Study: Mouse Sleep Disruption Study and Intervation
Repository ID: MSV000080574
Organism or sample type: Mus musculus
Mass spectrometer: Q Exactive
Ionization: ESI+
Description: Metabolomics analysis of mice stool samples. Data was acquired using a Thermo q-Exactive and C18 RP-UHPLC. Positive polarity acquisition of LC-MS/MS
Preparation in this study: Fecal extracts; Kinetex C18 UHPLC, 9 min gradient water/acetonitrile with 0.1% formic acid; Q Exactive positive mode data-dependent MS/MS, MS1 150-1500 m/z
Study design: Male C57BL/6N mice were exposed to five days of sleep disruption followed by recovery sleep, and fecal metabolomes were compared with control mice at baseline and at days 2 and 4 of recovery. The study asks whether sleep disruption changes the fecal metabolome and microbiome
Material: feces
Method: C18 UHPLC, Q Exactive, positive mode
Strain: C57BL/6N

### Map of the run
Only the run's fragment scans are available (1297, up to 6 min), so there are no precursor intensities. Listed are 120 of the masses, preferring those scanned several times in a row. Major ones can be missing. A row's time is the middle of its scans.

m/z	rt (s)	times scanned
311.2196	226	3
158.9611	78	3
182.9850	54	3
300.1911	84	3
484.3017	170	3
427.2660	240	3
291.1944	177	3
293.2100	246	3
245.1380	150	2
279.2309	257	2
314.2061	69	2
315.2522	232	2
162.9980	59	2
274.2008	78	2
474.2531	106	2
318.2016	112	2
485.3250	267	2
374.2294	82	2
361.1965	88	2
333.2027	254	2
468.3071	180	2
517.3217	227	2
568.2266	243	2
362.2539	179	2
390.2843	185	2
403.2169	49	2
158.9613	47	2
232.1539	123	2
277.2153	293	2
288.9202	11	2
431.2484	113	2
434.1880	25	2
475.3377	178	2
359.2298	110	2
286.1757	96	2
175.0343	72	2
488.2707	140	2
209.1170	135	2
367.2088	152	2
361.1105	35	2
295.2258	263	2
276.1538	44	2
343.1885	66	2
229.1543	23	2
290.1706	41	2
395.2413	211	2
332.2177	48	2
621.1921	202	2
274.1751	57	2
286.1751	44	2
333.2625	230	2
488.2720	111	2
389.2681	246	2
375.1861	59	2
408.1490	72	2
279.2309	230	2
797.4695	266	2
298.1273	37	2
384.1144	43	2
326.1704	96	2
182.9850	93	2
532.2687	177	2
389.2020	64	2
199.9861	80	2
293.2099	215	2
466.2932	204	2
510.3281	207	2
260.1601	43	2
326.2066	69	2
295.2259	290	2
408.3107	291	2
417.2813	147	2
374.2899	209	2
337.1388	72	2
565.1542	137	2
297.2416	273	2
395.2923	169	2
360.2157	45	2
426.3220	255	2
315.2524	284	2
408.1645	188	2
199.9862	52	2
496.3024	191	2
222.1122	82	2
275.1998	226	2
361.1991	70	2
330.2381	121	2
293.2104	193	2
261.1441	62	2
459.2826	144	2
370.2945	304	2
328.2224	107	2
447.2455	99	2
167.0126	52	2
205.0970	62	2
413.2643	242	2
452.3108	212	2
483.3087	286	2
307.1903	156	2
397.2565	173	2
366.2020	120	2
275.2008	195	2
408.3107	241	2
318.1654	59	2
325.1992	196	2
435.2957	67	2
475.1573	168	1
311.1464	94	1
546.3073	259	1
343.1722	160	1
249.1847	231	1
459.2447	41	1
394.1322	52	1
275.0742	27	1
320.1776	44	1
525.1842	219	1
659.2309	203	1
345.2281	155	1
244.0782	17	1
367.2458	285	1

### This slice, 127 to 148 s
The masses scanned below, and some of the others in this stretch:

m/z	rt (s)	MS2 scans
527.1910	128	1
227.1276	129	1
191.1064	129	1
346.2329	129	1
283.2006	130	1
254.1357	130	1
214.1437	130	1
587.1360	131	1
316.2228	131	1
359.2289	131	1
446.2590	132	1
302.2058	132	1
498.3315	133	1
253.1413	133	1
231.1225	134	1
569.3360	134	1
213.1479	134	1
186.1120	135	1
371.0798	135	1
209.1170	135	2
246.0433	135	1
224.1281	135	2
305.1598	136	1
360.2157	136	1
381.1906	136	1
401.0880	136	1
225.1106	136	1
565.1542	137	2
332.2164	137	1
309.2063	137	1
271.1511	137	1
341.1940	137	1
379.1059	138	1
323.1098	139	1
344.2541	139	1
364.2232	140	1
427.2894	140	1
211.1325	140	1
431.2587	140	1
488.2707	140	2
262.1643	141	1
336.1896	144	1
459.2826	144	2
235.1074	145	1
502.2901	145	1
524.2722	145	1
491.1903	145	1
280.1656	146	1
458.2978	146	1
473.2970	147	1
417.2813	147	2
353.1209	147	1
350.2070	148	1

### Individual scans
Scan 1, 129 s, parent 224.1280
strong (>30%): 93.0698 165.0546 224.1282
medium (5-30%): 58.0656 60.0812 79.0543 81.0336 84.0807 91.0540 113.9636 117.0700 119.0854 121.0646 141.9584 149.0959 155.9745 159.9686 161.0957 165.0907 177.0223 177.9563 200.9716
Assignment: The ion is C12H18NO3+. Estimated probability 0.95.
Assigned peaks:
  58.0656 C3H8N+
  60.0812 C3H10N+
  79.0543 C6H7+
  81.0336 C5H5O+
  84.0807 C5H10N+
  91.0540 C7H7+
  93.0698 C7H9+
  117.0700 C9H9+
  119.0854 C9H11+
  121.0646 C8H9O+
  149.0959 C10H13O+
  161.0957 C11H13O+
  165.0546 C9H9O3+
  165.0907 C10H13O2+
  224.1282 precursor

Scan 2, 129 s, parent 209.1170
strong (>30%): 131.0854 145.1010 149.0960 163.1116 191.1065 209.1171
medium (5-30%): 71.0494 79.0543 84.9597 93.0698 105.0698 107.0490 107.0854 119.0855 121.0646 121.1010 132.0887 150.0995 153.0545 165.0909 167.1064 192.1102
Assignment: The ion is C12H17O3+. Estimated probability 1.00.
Assigned peaks:
  71.0494 C4H7O+
  79.0543 C6H7+
  93.0698 C7H9+
  105.0698 C8H9+
  107.0490 C7H7O+
  107.0854 C8H11+
  119.0855 C9H11+
  121.0646 C8H9O+
  121.1010 C9H13+
  131.0854 C10H11+
  145.1010 C11H13+
  149.0960 C10H13O+
  153.0545 C8H9O3+
  163.1116 C11H15O+
  165.0909 C10H13O2+
  167.1064 C10H15O2+
  191.1065 C12H15O2+
  209.1171 precursor

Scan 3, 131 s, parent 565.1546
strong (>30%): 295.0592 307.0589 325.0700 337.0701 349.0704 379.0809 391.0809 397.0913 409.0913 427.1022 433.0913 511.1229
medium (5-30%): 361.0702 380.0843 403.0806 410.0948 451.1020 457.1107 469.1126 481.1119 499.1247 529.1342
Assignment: C26H28O14, seen as [M+H]+. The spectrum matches Isoschaftoside, Oc1c(C2OCC(O)C(O)C2O)c(O)c(C2OC(CO)C(O)C(O)C2O)c2oc(-c3ccc(O)cc3)cc(=O)c12 (MSI level 2).
Assigned peaks:
  295.0592 C17H11O5+
  307.0589 C18H11O5+
  325.0700 C18H13O6+
  337.0701 C19H13O6+
  397.0913 C21H17O8+
  403.0806 C23H15O7+
  427.1022 C22H19O9+
  433.0913 C24H17O8+
  451.1020 C24H19O9+
  457.1107 C23H21O10+
  469.1126 C24H21O10+
  481.1119 C25H21O10+
  499.1247 C25H23O11+
  511.1229 C26H23O11+
  529.1342 C26H25O12+

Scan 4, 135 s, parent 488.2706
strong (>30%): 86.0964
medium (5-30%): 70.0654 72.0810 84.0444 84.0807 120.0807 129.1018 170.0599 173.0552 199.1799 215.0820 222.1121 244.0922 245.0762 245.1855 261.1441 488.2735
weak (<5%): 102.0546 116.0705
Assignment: Best ion formula, uncertain: C21H38N5O8+. Estimated probability 0.61.
Assigned peaks:
  70.0654 C4H8N+
  72.0810 C4H10N+
  84.0444 C4H6NO+
  84.0807 C5H10N+
  86.0964 C5H12N+
  102.0546 C4H8NO2+
  116.0705 C5H10NO2+
  120.0807 C8H10N+
  129.1018 C6H13N2O+
  170.0599 C11H8NO+
  173.0552 C6H9N2O4+
  199.1799 C11H23N2O+
  215.0820 C12H11N2O2+
  222.1121 C12H16NO3+
  244.0922 C9H14N3O5+
  245.0762 C9H13N2O6+
  245.1855 C12H25N2O3+
  261.1441 C11H21N2O5+
  488.2735 precursor

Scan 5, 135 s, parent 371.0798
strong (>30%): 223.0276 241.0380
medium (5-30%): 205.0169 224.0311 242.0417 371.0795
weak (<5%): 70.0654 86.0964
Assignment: Reads as metal adduct ion. Estimated probability 0.79.

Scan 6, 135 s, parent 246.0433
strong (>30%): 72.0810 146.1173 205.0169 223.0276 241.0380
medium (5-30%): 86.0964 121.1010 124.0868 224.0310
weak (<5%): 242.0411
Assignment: Low-mass fragments fit 72.0810 C4H10N+. Formula: undetermined. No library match.

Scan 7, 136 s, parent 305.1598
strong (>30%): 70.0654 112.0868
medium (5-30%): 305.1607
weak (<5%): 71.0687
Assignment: Best ion formula, uncertain: C15H21N4O3+. Estimated probability 0.54.
Structure candidates for C15H20N4O3 [M+H]+, most likely first:
  13% COc1cc(C=CC(=O)NC2CCCN2C(=N)N)ccc1O (in silico)
  87% not listed
Assigned peaks:
  70.0654 C4H8N+
  112.0868 C5H10N3+
  305.1607 precursor

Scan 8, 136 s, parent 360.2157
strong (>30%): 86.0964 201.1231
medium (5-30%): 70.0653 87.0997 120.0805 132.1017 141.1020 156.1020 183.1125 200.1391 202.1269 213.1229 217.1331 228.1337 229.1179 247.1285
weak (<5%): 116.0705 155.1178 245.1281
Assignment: Ion C16H30N3O6+, likely [M+H]+ of C16H29N3O6; structure open. Estimated probability 0.98.
Structure candidates for C16H29N3O6 [M+H]+, most likely first:
  13% Ile-Asp-Ile, CCC(C)C(N)C(=O)NC(CC(=O)O)C(=O)NC(C(=O)O)C(C)CC
  8% Leu-Asp-Ile, CCC(C)C(NC(=O)C(CC(=O)O)NC(=O)C(N)CC(C)C)C(=O)O
  6% Ile-Asp-Leu, CCC(C)C(N)C(=O)NC(CC(=O)O)C(=O)NC(CC(C)C)C(=O)O
  6% Leu-Asp-Leu, CC(C)CC(N)C(=O)NC(CC(=O)O)C(=O)NC(CC(C)C)C(=O)O
  67% not listed
Assigned peaks:
  70.0653 C4H8N+
  86.0964 C5H12N+
  116.0705 C5H10NO2+
  120.0805 C8H10N+
  132.1017 C6H14NO2+
  141.1020 C7H13N2O+
  155.1178 C8H15N2O+
  156.1020 C8H14NO2+
  183.1125 C9H15N2O2+
  200.1391 C9H18N3O2+
  201.1231 C9H17N2O3+
  213.1229 C10H17N2O3+
  217.1331 C13H17N2O+
  228.1337 C10H18N3O3+
  229.1179 C10H17N2O4+
  245.1281 C14H17N2O2+
  247.1285 C10H19N2O5+

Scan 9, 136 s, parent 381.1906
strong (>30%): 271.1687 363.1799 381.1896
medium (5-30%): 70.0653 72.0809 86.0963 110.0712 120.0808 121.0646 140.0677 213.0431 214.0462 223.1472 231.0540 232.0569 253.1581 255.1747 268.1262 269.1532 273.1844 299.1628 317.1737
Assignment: Mass differences fit H2O to 363.1799, CH2O2 + H2O to 317.1737. Low-mass fragments fit 120.0808 C8H10N+, 86.0963 C5H12N+, 72.0809 C4H10N+, 70.0653 C4H8N+. Often a marker: 120.0808 (phenylalanine immonium), 86.0963 (leucine or isoleucine immonium), 70.0653 (proline immonium); isomers are possible. Formula: undetermined. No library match.

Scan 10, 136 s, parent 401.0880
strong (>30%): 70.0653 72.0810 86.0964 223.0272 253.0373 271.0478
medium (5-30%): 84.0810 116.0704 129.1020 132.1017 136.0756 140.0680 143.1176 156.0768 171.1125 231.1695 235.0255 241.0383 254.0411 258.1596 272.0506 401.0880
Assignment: Low-mass fragments fit 116.0704 C5H10NO2+, 86.0964 C5H12N+, 84.0810 C5H10N+, 72.0810 C4H10N+, 70.0653 C4H8N+. Often a marker: 86.0964 (leucine or isoleucine immonium), 84.0810 (lysine or pipecolate immonium), 70.0653 (proline immonium); isomers are possible. Tentative formulas, best first: C18H17ClF3N2O3+ 0.19. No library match.

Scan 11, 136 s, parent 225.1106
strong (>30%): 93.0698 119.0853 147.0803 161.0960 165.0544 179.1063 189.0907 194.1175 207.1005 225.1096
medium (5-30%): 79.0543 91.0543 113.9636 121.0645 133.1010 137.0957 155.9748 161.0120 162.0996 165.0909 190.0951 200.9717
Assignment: Mass differences fit 2 H2O to 189.0907, CH2O2 to 179.1063, CH2O2 + H2O to 161.0960, C5H8O4 to 93.0698. Tentative formulas, best first: C12H17O4+ 0.80. If right, neutral C12H16O4, [M+H]+. If C12H17O4+: assigned product ions: 207.1005 C12H15O3+, 189.0907 C12H13O2+, 179.1063 C11H15O2+, 165.0909 C10H13O2+, 165.0544 C9H9O3+, 161.0960 C11H13O+, 147.0803 C10H11O+, 137.0957 C9H13O+, 133.1010 C10H13+, 121.0645 C8H9O+, 119.0853 C9H11+, 93.0698 C7H9+, 91.0543 C7H7+, 79.0543 C6H7+. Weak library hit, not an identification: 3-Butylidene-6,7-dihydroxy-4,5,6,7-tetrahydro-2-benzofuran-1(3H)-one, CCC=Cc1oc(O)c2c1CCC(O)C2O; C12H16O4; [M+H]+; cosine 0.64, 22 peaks. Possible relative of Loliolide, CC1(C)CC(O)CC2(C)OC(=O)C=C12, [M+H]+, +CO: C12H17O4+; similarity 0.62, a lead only.

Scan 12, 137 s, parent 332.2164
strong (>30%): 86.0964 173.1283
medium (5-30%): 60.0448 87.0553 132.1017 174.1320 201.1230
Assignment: Ion C15H30N3O5+, likely [M+H]+ of C15H29N3O5; structure open. Estimated probability 0.99.
Structure candidates for C15H29N3O5 [M+H]+, most likely first:
  16% Ser-Ile-Ile, CCC(C)C(NC(=O)C(NC(=O)C(N)CO)C(C)CC)C(=O)O
  10% Ser-Ile-Leu, CCC(C)C(NC(=O)C(N)CO)C(=O)NC(CC(C)C)C(=O)O
  4% Ser-Leu-Leu, CC(C)CC(NC(=O)C(CC(C)C)NC(=O)C(N)CO)C(=O)O
  4% Ser-Leu-Ile, CCC(C)C(NC(=O)C(CC(C)C)NC(=O)C(N)CO)C(=O)O
  66% not listed
Assigned peaks:
  60.0448 C2H6NO+
  86.0964 C5H12N+
  87.0553 C3H7N2O+
  132.1017 C6H14NO2+
  173.1283 C8H17N2O2+
  201.1230 C9H17N2O3+

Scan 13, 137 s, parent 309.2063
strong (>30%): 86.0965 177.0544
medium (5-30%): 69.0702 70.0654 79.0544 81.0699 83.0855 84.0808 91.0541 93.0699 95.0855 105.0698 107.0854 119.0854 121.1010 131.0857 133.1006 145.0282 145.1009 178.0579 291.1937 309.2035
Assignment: Low-mass fragments fit 145.1009 C11H13+, 133.1006 C10H13+, 131.0857 C10H11+, 121.1010 C9H13+, 119.0854 C9H11+, 107.0854 C8H11+, 105.0698 C8H9+, 95.0855 C7H11+, 93.0699 C7H9+, 91.0541 C7H7+, 86.0965 C5H12N+, 84.0808 C5H10N+, 83.0855 C6H11+, 81.0699 C6H9+, 79.0544 C6H7+, 70.0654 C4H8N+, 69.0702 C5H9+. Often a marker: 86.0965 (leucine or isoleucine immonium), 70.0654 (proline immonium); isomers are possible. Formula: undetermined. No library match.

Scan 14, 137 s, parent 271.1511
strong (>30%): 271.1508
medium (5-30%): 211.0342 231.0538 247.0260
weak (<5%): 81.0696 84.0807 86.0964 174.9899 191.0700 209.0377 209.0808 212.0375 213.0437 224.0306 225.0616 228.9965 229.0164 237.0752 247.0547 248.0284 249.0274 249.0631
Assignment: Low-mass fragments fit 86.0964 C5H12N+, 84.0807 C5H10N+, 81.0696 C6H9+. Formula: undetermined. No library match.

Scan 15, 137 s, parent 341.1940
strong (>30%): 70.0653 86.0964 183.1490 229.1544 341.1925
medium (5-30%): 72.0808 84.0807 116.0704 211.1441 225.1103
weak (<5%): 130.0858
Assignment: Low-mass fragments fit 116.0704 C5H10NO2+, 86.0964 C5H12N+, 84.0807 C5H10N+, 72.0808 C4H10N+, 70.0653 C4H8N+. Often a marker: 86.0964 (leucine or isoleucine immonium), 70.0653 (proline immonium); isomers are possible. Formula: undetermined. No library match.

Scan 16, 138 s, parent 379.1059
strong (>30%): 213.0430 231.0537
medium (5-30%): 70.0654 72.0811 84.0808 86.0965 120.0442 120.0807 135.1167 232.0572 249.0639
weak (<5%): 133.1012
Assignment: Low-mass fragments fit 135.1167 C10H15+, 120.0807 C8H10N+, 86.0965 C5H12N+, 84.0808 C5H10N+, 72.0811 C4H10N+, 70.0654 C4H8N+. Often a marker: 86.0965 (leucine or isoleucine immonium), 70.0654 (proline immonium); isomers are possible. Tentative formulas, best first: C16H19N4O5S+ 0.29. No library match.

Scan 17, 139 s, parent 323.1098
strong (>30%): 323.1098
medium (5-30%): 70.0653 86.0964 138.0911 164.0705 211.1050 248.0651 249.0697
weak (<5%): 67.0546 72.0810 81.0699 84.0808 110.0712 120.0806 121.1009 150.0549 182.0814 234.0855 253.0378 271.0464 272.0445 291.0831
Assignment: Mass differences fit CH4O to 291.0831. Low-mass fragments fit 121.1009 C9H13+, 120.0806 C8H10N+, 86.0964 C5H12N+, 84.0808 C5H10N+, 81.0699 C6H9+, 72.0810 C4H10N+, 70.0653 C4H8N+, 67.0546 C5H7+. Often a marker: 120.0806 (phenylalanine immonium), 86.0964 (leucine or isoleucine immonium), 70.0653 (proline immonium); isomers are possible. Formula: undetermined. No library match.

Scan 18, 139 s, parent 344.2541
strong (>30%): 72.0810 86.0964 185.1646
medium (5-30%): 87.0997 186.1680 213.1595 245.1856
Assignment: Ion C17H34N3O4+, likely [M+H]+ of C17H33N3O4; structure open. Estimated probability 0.99.
Structure candidates for C17H33N3O4 [M+H]+, most likely first:
  6% Val-Ile-Ile, CCC(C)C(NC(=O)C(NC(=O)C(N)C(C)C)C(C)CC)C(=O)O
  4% Val-Ile-Leu, CCC(C)C(NC(=O)C(N)C(C)C)C(=O)NC(CC(C)C)C(=O)O
  3% Val-Leu-Ile, CCC(C)C(NC(=O)C(CC(C)C)NC(=O)C(N)C(C)C)C(=O)O
  87% not listed
Assigned peaks:
  72.0810 C4H10N+
  86.0964 C5H12N+
  185.1646 C10H21N2O+
  213.1595 C11H21N2O2+
  245.1856 C12H25N2O3+

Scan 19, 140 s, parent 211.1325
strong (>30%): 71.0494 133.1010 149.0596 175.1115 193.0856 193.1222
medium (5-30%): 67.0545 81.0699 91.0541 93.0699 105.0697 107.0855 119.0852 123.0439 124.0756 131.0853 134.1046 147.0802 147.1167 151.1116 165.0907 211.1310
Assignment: Ion C12H19O3+, likely [M+H]+ of C12H18O3; structure open. Estimated probability 0.93.
Assigned peaks:
  67.0545 C5H7+
  71.0494 C4H7O+
  81.0699 C6H9+
  91.0541 C7H7+
  93.0699 C7H9+
  105.0697 C8H9+
  107.0855 C8H11+
  119.0852 C9H11+
  123.0439 C7H7O2+
  131.0853 C10H11+
  133.1010 C10H13+
  147.0802 C10H11O+
  147.1167 C11H15+
  149.0596 C9H9O2+
  151.1116 C10H15O+
  165.0907 C10H13O2+
  175.1115 C12H15O+
  193.1222 C12H17O2+
  211.1310 precursor

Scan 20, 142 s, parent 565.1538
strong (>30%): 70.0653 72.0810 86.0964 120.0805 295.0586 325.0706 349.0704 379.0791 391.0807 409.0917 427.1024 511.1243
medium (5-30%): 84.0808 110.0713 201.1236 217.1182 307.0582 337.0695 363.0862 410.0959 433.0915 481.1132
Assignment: Mass differences fit 3 H2O to 511.1243. Low-mass fragments fit 120.0805 C8H10N+, 86.0964 C5H12N+, 84.0808 C5H10N+, 72.0810 C4H10N+, 70.0653 C4H8N+. Often a marker: 120.0805 (phenylalanine immonium), 86.0964 (leucine or isoleucine immonium), 70.0653 (proline immonium); isomers are possible. Formula: undetermined. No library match.

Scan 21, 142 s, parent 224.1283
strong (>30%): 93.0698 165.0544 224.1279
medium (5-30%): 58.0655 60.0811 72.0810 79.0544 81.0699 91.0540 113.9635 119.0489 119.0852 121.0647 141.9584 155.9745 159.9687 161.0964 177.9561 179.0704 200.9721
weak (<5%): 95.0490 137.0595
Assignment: The ion is C12H18NO3+. Estimated probability 1.00.
Assigned peaks:
  58.0655 C3H8N+
  60.0811 C3H10N+
  72.0810 C4H10N+
  79.0544 C6H7+
  81.0699 C6H9+
  91.0540 C7H7+
  93.0698 C7H9+
  95.0490 C6H7O+
  119.0489 C8H7O+
  119.0852 C9H11+
  121.0647 C8H9O+
  137.0595 C8H9O2+
  161.0964 C11H13O+
  165.0544 C9H9O3+
  179.0704 C10H11O3+
  224.1279 precursor

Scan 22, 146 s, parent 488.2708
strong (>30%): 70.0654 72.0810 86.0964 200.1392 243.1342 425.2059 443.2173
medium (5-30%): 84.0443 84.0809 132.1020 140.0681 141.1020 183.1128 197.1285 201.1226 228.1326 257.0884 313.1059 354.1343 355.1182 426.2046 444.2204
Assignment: Ion C21H38N5O8+, likely [M+H]+ of C21H37N5O8; structure open. A better scan would help confirm this. Estimated probability 0.87.
Assigned peaks:
  70.0654 C4H8N+
  72.0810 C4H10N+
  84.0443 C4H6NO+
  84.0809 C5H10N+
  86.0964 C5H12N+
  132.1020 C6H14NO2+
  141.1020 C7H13N2O+
  183.1128 C9H15N2O2+
  197.1285 C10H17N2O2+
  200.1392 C9H18N3O2+
  201.1226 C9H17N2O3+
  228.1326 C10H18N3O3+
  243.1342 C11H19N2O4+
  257.0884 C9H13N4O5+
  425.2059 C19H29N4O7+

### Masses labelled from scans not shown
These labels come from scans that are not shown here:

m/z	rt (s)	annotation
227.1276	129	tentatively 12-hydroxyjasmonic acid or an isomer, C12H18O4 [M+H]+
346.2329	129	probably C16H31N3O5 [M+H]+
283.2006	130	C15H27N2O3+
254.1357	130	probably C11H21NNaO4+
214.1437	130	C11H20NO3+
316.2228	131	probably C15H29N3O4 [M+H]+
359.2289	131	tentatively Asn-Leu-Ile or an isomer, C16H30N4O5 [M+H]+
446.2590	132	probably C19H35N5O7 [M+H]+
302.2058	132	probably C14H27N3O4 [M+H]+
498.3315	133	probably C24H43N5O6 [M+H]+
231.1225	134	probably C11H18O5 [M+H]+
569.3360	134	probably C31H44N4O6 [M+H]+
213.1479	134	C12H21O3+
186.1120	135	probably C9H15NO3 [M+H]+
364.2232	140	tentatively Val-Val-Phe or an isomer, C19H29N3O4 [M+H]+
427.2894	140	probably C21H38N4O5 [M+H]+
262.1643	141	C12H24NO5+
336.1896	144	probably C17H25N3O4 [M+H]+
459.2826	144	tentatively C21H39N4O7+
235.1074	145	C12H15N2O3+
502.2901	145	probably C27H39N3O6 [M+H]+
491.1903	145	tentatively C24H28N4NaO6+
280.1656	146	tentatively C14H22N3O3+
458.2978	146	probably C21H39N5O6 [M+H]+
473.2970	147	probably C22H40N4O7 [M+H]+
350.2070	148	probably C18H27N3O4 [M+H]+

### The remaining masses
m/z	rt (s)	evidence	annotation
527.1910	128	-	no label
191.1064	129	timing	probably [M+H-2H2O]+ of the molecule that gives 227.1276 (tentatively 12-hydroxyjasmonic acid or an isomer)
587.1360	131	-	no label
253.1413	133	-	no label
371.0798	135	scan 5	probably a metal adduct ion
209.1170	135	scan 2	C12H17O3+
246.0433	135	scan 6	no label
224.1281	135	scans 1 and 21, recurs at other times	C12H18NO3+ (perhaps background, or a peak's tail)
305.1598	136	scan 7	tentatively C15H21N4O3+
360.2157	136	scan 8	probably C16H29N3O6 [M+H]+
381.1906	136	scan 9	no label
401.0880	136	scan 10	no label
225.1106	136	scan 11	no label
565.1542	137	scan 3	putatively Isoschaftoside, C26H28O14 [M+H]+
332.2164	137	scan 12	probably C15H29N3O5 [M+H]+
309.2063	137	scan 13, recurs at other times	no label (perhaps background, or a peak's tail)
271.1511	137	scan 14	no label
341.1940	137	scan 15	no label
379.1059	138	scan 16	no label
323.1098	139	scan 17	no label
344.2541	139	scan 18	probably C17H33N3O4 [M+H]+
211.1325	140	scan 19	probably C12H18O3 [M+H]+
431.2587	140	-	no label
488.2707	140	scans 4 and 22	probably C21H37N5O8 [M+H]+
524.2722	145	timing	probably [M+Na]+ of the molecule that gives 502.2901 (C27H39N3O6)
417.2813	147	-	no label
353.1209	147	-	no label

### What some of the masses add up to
- At 129 s, 2 masses probably come from one molecule, tentatively 12-hydroxyjasmonic acid or an isomer (C12H18O4): 227.1276 [M+H]+ and 191.1064 [M+H-2H2O]+.
- At 145 s, 2 masses probably come from one molecule, C27H39N3O6: 502.2901 [M+H]+ and 524.2722 [M+Na]+.